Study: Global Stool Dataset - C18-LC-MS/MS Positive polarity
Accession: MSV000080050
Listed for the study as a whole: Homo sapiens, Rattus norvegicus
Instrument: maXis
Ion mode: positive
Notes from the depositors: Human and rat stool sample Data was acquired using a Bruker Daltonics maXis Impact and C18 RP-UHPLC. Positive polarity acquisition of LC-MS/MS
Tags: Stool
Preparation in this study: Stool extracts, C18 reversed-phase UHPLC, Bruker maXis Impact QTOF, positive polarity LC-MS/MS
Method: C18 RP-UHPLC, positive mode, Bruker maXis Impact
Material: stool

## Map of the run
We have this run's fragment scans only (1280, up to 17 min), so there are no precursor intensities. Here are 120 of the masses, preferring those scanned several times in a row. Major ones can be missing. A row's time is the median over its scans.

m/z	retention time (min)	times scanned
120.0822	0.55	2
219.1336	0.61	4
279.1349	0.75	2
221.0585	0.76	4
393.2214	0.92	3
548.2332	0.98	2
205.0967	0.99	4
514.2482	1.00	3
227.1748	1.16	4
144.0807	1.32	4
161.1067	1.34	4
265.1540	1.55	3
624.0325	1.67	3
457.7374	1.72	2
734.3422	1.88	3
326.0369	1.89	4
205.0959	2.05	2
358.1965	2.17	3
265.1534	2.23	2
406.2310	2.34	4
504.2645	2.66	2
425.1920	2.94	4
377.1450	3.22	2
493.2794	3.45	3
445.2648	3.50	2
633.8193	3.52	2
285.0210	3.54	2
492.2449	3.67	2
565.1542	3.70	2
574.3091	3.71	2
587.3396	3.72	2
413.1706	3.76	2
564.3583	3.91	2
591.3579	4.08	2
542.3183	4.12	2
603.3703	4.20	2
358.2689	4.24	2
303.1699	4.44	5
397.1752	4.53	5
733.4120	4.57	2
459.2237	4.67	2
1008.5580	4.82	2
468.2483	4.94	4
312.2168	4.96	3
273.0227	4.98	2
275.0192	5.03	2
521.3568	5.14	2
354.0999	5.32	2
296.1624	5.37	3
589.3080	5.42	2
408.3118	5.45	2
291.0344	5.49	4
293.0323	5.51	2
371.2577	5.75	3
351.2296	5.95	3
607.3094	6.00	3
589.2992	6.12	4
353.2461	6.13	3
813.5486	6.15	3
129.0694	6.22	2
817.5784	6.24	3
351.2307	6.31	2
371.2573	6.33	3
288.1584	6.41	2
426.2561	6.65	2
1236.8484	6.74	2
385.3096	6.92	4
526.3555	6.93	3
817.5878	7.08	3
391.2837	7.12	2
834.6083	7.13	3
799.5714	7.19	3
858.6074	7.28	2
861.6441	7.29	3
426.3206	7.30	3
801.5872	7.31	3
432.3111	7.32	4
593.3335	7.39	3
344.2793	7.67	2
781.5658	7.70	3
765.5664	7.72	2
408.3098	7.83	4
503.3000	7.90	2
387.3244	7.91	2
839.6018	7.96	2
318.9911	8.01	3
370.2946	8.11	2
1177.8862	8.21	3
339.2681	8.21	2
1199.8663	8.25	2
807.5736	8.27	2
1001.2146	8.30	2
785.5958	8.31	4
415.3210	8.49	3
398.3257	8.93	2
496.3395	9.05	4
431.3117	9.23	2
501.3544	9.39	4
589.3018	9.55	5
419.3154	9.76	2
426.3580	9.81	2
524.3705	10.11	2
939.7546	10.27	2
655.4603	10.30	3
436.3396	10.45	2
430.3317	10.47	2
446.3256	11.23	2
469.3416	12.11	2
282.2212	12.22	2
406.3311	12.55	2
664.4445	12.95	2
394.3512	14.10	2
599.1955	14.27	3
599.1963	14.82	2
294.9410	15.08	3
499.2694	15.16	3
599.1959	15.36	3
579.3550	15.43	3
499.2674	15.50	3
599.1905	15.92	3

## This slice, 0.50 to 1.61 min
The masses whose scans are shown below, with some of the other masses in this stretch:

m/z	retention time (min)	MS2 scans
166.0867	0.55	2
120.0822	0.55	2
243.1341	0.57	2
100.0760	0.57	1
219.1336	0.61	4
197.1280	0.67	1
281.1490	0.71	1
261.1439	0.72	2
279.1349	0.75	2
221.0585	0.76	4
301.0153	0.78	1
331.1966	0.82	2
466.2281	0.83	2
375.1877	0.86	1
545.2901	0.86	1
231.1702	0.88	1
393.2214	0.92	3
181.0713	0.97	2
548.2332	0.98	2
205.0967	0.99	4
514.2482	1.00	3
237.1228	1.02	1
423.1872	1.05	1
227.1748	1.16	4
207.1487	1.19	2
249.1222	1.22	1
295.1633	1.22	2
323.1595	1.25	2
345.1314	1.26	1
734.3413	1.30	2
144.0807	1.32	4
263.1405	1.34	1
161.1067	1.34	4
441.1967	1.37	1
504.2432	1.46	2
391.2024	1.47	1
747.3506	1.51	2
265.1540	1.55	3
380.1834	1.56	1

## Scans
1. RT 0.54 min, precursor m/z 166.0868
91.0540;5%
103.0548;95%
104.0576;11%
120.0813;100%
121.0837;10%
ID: Best structure, with high confidence: Phenylalanine, NC(Cc1ccccc1)C(=O)O (C9H11NO2, [M+H]+). Estimated probability 0.93. Likely class: Carboxylic acids and derivatives.
Candidates for C9H11NO2 [M+H]+, with the chance of each: Phenylalanine, NC(Cc1ccccc1)C(=O)O: 93%; other: 7%
Peak assignments: m/z 120.0813 C8H10N+ phenylalanine immonium; m/z 103.0548 C8H7+ (loss of CH5NO2); m/z 91.0540 C7H7+ benzyl/tropylium

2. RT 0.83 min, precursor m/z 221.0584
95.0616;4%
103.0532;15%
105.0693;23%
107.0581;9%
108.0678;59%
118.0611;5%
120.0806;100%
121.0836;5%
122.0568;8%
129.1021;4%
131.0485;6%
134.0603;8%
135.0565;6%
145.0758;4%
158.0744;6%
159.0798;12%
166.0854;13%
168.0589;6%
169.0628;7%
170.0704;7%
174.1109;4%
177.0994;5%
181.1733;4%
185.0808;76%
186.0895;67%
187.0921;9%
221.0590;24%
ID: Tentative composition C10H10ClN4+. Estimated probability 0.74.
Peak assignments: m/z 221.0590 C10H10ClN4+ precursor; m/z 186.0895 C10H10N4+•; m/z 185.0808 C10H9N4+ (loss of HCl); m/z 170.0704 C10H8N3+ (loss of H2ClN); m/z 145.0758 C9H9N2+ (loss of CHClN2); m/z 120.0806 C8H10N+ (loss of C2ClN3); m/z 108.0678 C6H8N2+•; m/z 105.0693 C8H9+ (loss of C2HClN4); m/z 103.0532 C8H7+ (loss of C2H3ClN4)

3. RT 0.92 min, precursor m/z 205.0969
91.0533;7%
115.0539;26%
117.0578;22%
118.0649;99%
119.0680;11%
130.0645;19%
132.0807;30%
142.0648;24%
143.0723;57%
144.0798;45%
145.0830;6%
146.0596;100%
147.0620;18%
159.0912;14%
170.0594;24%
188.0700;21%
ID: [M+H]+ of Tryptophan (C11H12N2O2); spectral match. NC(Cc1c[nH]c2ccccc12)C(=O)O.
Peak assignments: m/z 188.0700 C11H10NO2+ (loss of NH3); m/z 170.0594 C11H8NO+ (loss of H2O + NH3); m/z 159.0912 C10H11N2+ tryptophan immonium; m/z 146.0596 C9H8NO+ (loss of C2H5NO); m/z 144.0798 C10H10N+ (loss of CH3NO2); m/z 143.0723 C10H9N+•; m/z 142.0648 C10H8N+ (loss of CH5NO2); m/z 132.0807 C9H10N+ (*Cc1c[nH]c2ccccc12); m/z 130.0645 C9H8N+ indolylmethyl (quinolinium); m/z 118.0649 C8H8N+ (*c1c[nH]c2ccccc12); m/z 117.0578 C8H7N+•; m/z 115.0539 C9H7+ (loss of C2H6N2O2); m/z 91.0533 C7H7+ (loss of C4H6N2O2)

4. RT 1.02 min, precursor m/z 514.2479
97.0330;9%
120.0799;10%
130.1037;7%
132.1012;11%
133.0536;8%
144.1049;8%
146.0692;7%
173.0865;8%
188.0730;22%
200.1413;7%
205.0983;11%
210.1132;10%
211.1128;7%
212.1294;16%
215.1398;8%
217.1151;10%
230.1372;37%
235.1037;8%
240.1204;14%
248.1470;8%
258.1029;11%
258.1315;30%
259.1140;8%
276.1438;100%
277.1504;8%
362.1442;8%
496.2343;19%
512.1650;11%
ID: Mass differences fit H2O to 496.2343. By mass alone: 120.0799 C8H10N+.

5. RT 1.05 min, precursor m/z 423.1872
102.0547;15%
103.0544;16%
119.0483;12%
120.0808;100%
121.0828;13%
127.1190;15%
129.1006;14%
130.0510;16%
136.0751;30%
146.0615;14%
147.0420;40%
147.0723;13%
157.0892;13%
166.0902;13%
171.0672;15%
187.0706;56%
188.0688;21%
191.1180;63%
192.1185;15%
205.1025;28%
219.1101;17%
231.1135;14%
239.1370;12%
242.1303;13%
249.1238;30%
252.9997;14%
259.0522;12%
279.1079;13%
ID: By mass alone: 120.0808 C8H10N+, 103.0544 C8H7+, 102.0547 C4H8NO2+. Commonly read as 120.0808 (phenylalanine immonium), though other structures fit.

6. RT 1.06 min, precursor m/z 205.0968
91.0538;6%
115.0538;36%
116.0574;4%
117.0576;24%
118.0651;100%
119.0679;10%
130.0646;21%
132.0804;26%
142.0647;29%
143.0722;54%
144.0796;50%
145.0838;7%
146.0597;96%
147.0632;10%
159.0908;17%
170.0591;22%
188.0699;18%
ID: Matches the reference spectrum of Tryptophan. Formula C11H12N2O2, ion [M+H]+, structure NC(Cc1c[nH]c2ccccc12)C(=O)O.
Peak assignments: m/z 188.0699 C11H10NO2+ (loss of NH3); m/z 170.0591 C11H8NO+ (loss of H2O + NH3); m/z 159.0908 C10H11N2+ tryptophan immonium; m/z 146.0597 C9H8NO+ (loss of C2H5NO); m/z 144.0796 C10H10N+ (loss of CH3NO2); m/z 143.0722 C10H9N+•; m/z 142.0647 C10H8N+ (loss of CH5NO2); m/z 132.0804 C9H10N+ (*Cc1c[nH]c2ccccc12); m/z 130.0646 C9H8N+ indolylmethyl (quinolinium); m/z 118.0651 C8H8N+ (*c1c[nH]c2ccccc12); m/z 117.0576 C8H7N+•; m/z 115.0538 C9H7+ (loss of C2H6N2O2); m/z 91.0538 C7H7+ (loss of C4H6N2O2)

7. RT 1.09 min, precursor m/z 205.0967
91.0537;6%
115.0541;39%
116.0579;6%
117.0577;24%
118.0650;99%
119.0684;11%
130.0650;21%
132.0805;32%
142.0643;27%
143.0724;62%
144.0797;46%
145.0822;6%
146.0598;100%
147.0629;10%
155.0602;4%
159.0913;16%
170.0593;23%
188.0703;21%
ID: Level 2: Tryptophan | C11H12N2O2 | [M+H]+ | NC(Cc1c[nH]c2ccccc12)C(=O)O.
Peak assignments: m/z 188.0703 C11H10NO2+ (loss of NH3); m/z 170.0593 C11H8NO+ (loss of H2O + NH3); m/z 159.0913 C10H11N2+ tryptophan immonium; m/z 146.0598 C9H8NO+ (loss of C2H5NO); m/z 144.0797 C10H10N+ (loss of CH3NO2); m/z 143.0724 C10H9N+•; m/z 142.0643 C10H8N+ (loss of CH5NO2); m/z 132.0805 C9H10N+ (*Cc1c[nH]c2ccccc12); m/z 130.0650 C9H8N+ indolylmethyl (quinolinium); m/z 118.0650 C8H8N+ (*c1c[nH]c2ccccc12); m/z 117.0577 C8H7N+•; m/z 115.0541 C9H7+ (loss of C2H6N2O2); m/z 91.0537 C7H7+ (loss of C4H6N2O2)

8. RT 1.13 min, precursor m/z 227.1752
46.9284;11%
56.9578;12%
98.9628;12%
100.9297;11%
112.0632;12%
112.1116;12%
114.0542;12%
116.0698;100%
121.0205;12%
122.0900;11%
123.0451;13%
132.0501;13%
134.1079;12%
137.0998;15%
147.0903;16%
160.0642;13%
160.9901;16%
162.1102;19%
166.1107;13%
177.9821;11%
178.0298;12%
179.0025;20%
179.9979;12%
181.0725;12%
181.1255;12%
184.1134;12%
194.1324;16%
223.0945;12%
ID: Tentative composition C12H23N2O2+. Much of the strong signal is not assigned to this ion.

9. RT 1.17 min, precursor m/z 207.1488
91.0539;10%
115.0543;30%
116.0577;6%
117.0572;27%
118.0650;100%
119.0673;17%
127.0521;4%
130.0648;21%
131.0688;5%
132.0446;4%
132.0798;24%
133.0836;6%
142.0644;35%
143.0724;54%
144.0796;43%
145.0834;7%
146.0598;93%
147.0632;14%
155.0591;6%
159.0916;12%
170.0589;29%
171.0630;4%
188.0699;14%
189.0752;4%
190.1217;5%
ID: C12H19N2O+; most likely C12H18N2O as [M+H]+. No structure assigned. Estimated probability 0.96.
Peak assignments: m/z 190.1217 C12H16NO+ (loss of NH3); m/z 159.0916 C10H11N2+; m/z 144.0796 C10H10N+; m/z 143.0724 C10H9N+•; m/z 132.0798 C9H10N+ (loss of C3H9NO); m/z 130.0648 C9H8N+; m/z 118.0650 C8H8N+ (loss of C4H11NO); m/z 117.0572 C8H7N+•; m/z 115.0543 C9H7+; m/z 91.0539 C7H7+ (loss of C5H12N2O)

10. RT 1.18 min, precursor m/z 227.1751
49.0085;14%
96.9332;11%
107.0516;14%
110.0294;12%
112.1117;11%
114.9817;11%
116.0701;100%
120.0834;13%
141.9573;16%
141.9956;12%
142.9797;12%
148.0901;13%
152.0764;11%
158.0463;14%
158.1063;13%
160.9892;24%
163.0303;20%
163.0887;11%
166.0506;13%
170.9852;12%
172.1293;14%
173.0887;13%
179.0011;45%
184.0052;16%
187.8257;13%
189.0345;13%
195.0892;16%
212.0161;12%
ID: Tentative composition C12H23N2O2+. Much of the strong signal is not assigned to this ion.

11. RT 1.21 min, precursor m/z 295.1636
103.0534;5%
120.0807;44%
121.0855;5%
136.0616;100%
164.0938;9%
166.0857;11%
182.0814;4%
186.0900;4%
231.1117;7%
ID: By mass alone: 120.0807 C8H10N+, 103.0534 C8H7+. Commonly read as 120.0807 (phenylalanine immonium), though other structures fit.

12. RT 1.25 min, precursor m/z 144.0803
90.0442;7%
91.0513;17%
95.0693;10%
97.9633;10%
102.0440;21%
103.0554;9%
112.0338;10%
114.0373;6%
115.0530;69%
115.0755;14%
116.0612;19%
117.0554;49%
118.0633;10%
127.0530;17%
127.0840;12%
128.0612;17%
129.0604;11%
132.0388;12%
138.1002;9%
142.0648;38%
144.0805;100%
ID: The ion is C10H10N+. This scan alone may not settle the call.

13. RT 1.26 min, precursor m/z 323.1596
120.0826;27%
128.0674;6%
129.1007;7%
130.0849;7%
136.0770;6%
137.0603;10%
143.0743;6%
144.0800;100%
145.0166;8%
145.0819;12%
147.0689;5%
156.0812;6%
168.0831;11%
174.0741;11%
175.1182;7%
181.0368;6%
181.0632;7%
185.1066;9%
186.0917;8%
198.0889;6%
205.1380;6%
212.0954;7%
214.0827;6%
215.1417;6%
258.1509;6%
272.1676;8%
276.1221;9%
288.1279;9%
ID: By mass alone: 156.0812 C11H10N+, 144.0800 C10H10N+, 137.0603 C8H9O2+.

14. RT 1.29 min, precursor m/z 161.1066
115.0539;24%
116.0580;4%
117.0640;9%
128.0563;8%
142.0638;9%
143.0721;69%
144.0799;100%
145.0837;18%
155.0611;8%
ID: Likely Tryptamine, NCCc1c[nH]c2ccccc12 (C10H12N2, [M+H]+). Estimated probability 0.82.
Candidates for C10H12N2 [M+H]+, with the chance of each: Tryptamine, NCCc1c[nH]c2ccccc12: 82%; other: 18%
Peak assignments: m/z 144.0799 C10H10N+ (loss of NH3); m/z 143.0721 C10H9N+•; m/z 115.0539 C9H7+ (loss of CH6N2)

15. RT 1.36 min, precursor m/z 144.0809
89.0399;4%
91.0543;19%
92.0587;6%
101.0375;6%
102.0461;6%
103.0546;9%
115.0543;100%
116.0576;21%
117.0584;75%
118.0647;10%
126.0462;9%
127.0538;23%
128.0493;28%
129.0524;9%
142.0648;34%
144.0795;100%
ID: Comes out with scan 14, and the two masses fit one molecule, C10H12N2, as [M+H]+ there and [M+H-NH3]+ here. The ion is then C10H10N+.
Peak assignments: m/z 144.0795 C10H10N+ precursor; m/z 128.0493 C9H6N+ (loss of CH4); m/z 127.0538 C10H7+ (loss of NH3); m/z 115.0543 C9H7+ (loss of CH3N); m/z 103.0546 C8H7+ (loss of C2H3N); m/z 101.0375 C8H5+ (loss of C2H5N); m/z 91.0543 C7H7+ (loss of C3H3N)

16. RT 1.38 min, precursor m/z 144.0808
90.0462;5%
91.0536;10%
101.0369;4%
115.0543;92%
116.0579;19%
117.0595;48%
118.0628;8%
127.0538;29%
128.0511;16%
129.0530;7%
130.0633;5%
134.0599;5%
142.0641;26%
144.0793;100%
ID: Comes out with scan 14, and together they fit one molecule, C10H12N2, as [M+H]+ there and [M+H-NH3]+ here. That would make the ion C10H10N+.
Peak assignments: m/z 144.0793 C10H10N+ precursor; m/z 127.0538 C10H7+ (loss of NH3); m/z 115.0543 C9H7+ (loss of CH3N); m/z 91.0536 C7H7+ (loss of C3H3N)

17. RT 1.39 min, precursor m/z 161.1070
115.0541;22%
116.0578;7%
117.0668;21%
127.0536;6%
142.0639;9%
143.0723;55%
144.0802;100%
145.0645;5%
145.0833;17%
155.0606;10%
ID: Likely Tryptamine, NCCc1c[nH]c2ccccc12 (C10H12N2, [M+H]+). Estimated probability 0.83.
Candidates for C10H12N2 [M+H]+, with the chance of each: Tryptamine, NCCc1c[nH]c2ccccc12: 83%; other: 17%
Peak assignments: m/z 144.0802 C10H10N+ (loss of NH3); m/z 143.0723 C10H9N+•; m/z 115.0541 C9H7+ (loss of CH6N2)

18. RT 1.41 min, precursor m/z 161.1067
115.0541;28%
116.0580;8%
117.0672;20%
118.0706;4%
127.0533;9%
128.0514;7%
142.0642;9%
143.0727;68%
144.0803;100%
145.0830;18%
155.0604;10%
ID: Likely Tryptamine, NCCc1c[nH]c2ccccc12 (C10H12N2, [M+H]+). Estimated probability 0.83.
Candidates for C10H12N2 [M+H]+, with the chance of each: Tryptamine, NCCc1c[nH]c2ccccc12: 83%; other: 17%
Peak assignments: m/z 144.0803 C10H10N+ (loss of NH3); m/z 143.0727 C10H9N+•; m/z 115.0541 C9H7+ (loss of CH6N2)

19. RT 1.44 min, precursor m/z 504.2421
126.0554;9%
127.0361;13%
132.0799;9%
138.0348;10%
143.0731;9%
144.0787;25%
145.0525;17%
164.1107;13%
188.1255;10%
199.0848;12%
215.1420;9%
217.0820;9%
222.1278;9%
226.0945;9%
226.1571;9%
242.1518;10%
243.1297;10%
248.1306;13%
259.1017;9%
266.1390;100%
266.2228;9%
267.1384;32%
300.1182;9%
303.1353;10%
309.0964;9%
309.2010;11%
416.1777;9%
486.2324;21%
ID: Mass differences fit H2O to 486.2324. By mass alone: 132.0799 C9H10N+, 126.0554 C6H8NO2+.

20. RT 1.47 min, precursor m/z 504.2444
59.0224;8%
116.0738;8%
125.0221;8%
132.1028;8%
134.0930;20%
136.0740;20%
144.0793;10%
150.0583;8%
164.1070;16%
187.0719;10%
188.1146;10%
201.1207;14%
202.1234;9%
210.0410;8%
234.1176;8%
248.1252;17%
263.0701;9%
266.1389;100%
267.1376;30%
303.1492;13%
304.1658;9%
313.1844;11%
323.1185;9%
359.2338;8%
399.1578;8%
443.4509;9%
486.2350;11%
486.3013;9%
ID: Mass differences fit H2O to 486.2350. By mass alone: 164.1070 C10H14NO+.

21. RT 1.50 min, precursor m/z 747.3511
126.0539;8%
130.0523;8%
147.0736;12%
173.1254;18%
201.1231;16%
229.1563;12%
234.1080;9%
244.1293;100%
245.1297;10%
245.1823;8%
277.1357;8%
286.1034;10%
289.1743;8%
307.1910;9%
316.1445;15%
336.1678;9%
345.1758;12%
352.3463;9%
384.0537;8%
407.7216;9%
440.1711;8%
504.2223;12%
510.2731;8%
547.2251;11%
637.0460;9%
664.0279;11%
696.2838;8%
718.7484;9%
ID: Not annotated.

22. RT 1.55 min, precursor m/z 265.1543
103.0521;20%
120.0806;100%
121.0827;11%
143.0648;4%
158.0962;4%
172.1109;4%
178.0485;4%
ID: C14H21N2O3+; most likely C14H20N2O3 as [M+H]+. No structure assigned. Estimated probability 0.95. Likely class: Carboxylic acids and derivatives.
Candidates for C14H20N2O3 [M+H]+, with the chance of each: Phenylalanylvaline, CC(C)C(NC(=O)C(N)Cc1ccccc1)C(=O)O: 24%; other: 76%
Peak assignments: m/z 178.0485 C9H8NO3+ (loss of C5H13N); m/z 172.1109 C12H14N+ (loss of C2H7NO3); m/z 158.0962 C11H12N+ (loss of C3H9NO3); m/z 120.0806 C8H10N+ (loss of C6H11NO3)

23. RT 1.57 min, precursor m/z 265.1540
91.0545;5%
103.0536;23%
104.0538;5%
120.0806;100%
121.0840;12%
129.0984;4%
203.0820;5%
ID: C14H21N2O3+; most likely C14H20N2O3 as [M+H]+. No structure assigned. This scan alone may not settle the call. Estimated probability 0.89.
Candidates for C14H20N2O3 [M+H]+, with the chance of each: Phenylalanylvaline, CC(C)C(NC(=O)C(N)Cc1ccccc1)C(=O)O: 22%; other: 78%
Peak assignments: m/z 203.0820 C11H11N2O2+; m/z 120.0806 C8H10N+ (loss of C6H11NO3); m/z 103.0536 C8H7+ (loss of C6H14N2O3); m/z 91.0545 C7H7+ (loss of C7H14N2O3)

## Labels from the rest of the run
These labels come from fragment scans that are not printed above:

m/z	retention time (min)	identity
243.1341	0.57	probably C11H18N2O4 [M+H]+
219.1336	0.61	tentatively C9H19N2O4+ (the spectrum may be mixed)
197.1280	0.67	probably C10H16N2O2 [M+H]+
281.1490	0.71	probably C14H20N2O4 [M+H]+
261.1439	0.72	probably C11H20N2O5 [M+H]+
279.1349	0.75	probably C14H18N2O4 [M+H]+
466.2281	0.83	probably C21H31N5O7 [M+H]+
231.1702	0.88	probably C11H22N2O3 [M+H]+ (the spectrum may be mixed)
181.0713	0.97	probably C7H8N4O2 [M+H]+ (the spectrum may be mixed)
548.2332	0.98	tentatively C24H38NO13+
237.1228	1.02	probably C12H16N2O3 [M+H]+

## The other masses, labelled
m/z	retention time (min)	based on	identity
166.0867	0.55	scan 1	Phenylalanine, C9H11NO2 [M+H]+
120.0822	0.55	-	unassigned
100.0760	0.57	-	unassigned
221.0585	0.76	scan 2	tentatively C10H10ClN4+
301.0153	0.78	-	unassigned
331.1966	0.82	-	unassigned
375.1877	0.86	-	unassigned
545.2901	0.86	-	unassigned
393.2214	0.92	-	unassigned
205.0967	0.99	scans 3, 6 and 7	putatively Tryptophan, C11H12N2O2 [M+H]+
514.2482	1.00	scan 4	unassigned
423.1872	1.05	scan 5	unassigned
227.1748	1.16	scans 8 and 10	tentatively C12H23N2O2+ (the spectrum may be mixed)
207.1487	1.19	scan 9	probably C12H18N2O [M+H]+
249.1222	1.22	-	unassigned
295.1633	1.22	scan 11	unassigned
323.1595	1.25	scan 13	unassigned
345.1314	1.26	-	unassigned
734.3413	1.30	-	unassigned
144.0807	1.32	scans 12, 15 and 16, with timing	probably [M+H-NH3]+ of the molecule that gives 161.1067 (likely Tryptamine)
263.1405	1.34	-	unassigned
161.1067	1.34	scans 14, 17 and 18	likely Tryptamine, C10H12N2 [M+H]+
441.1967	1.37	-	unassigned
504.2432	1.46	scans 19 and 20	unassigned
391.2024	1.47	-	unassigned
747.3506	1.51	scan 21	unassigned
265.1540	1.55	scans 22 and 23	probably C14H20N2O3 [M+H]+
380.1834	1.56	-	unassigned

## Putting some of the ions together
- At 1.34 min, 2 masses probably come from one molecule, likely Tryptamine (C10H12N2): 161.1067 [M+H]+ and 144.0807 [M+H-NH3]+.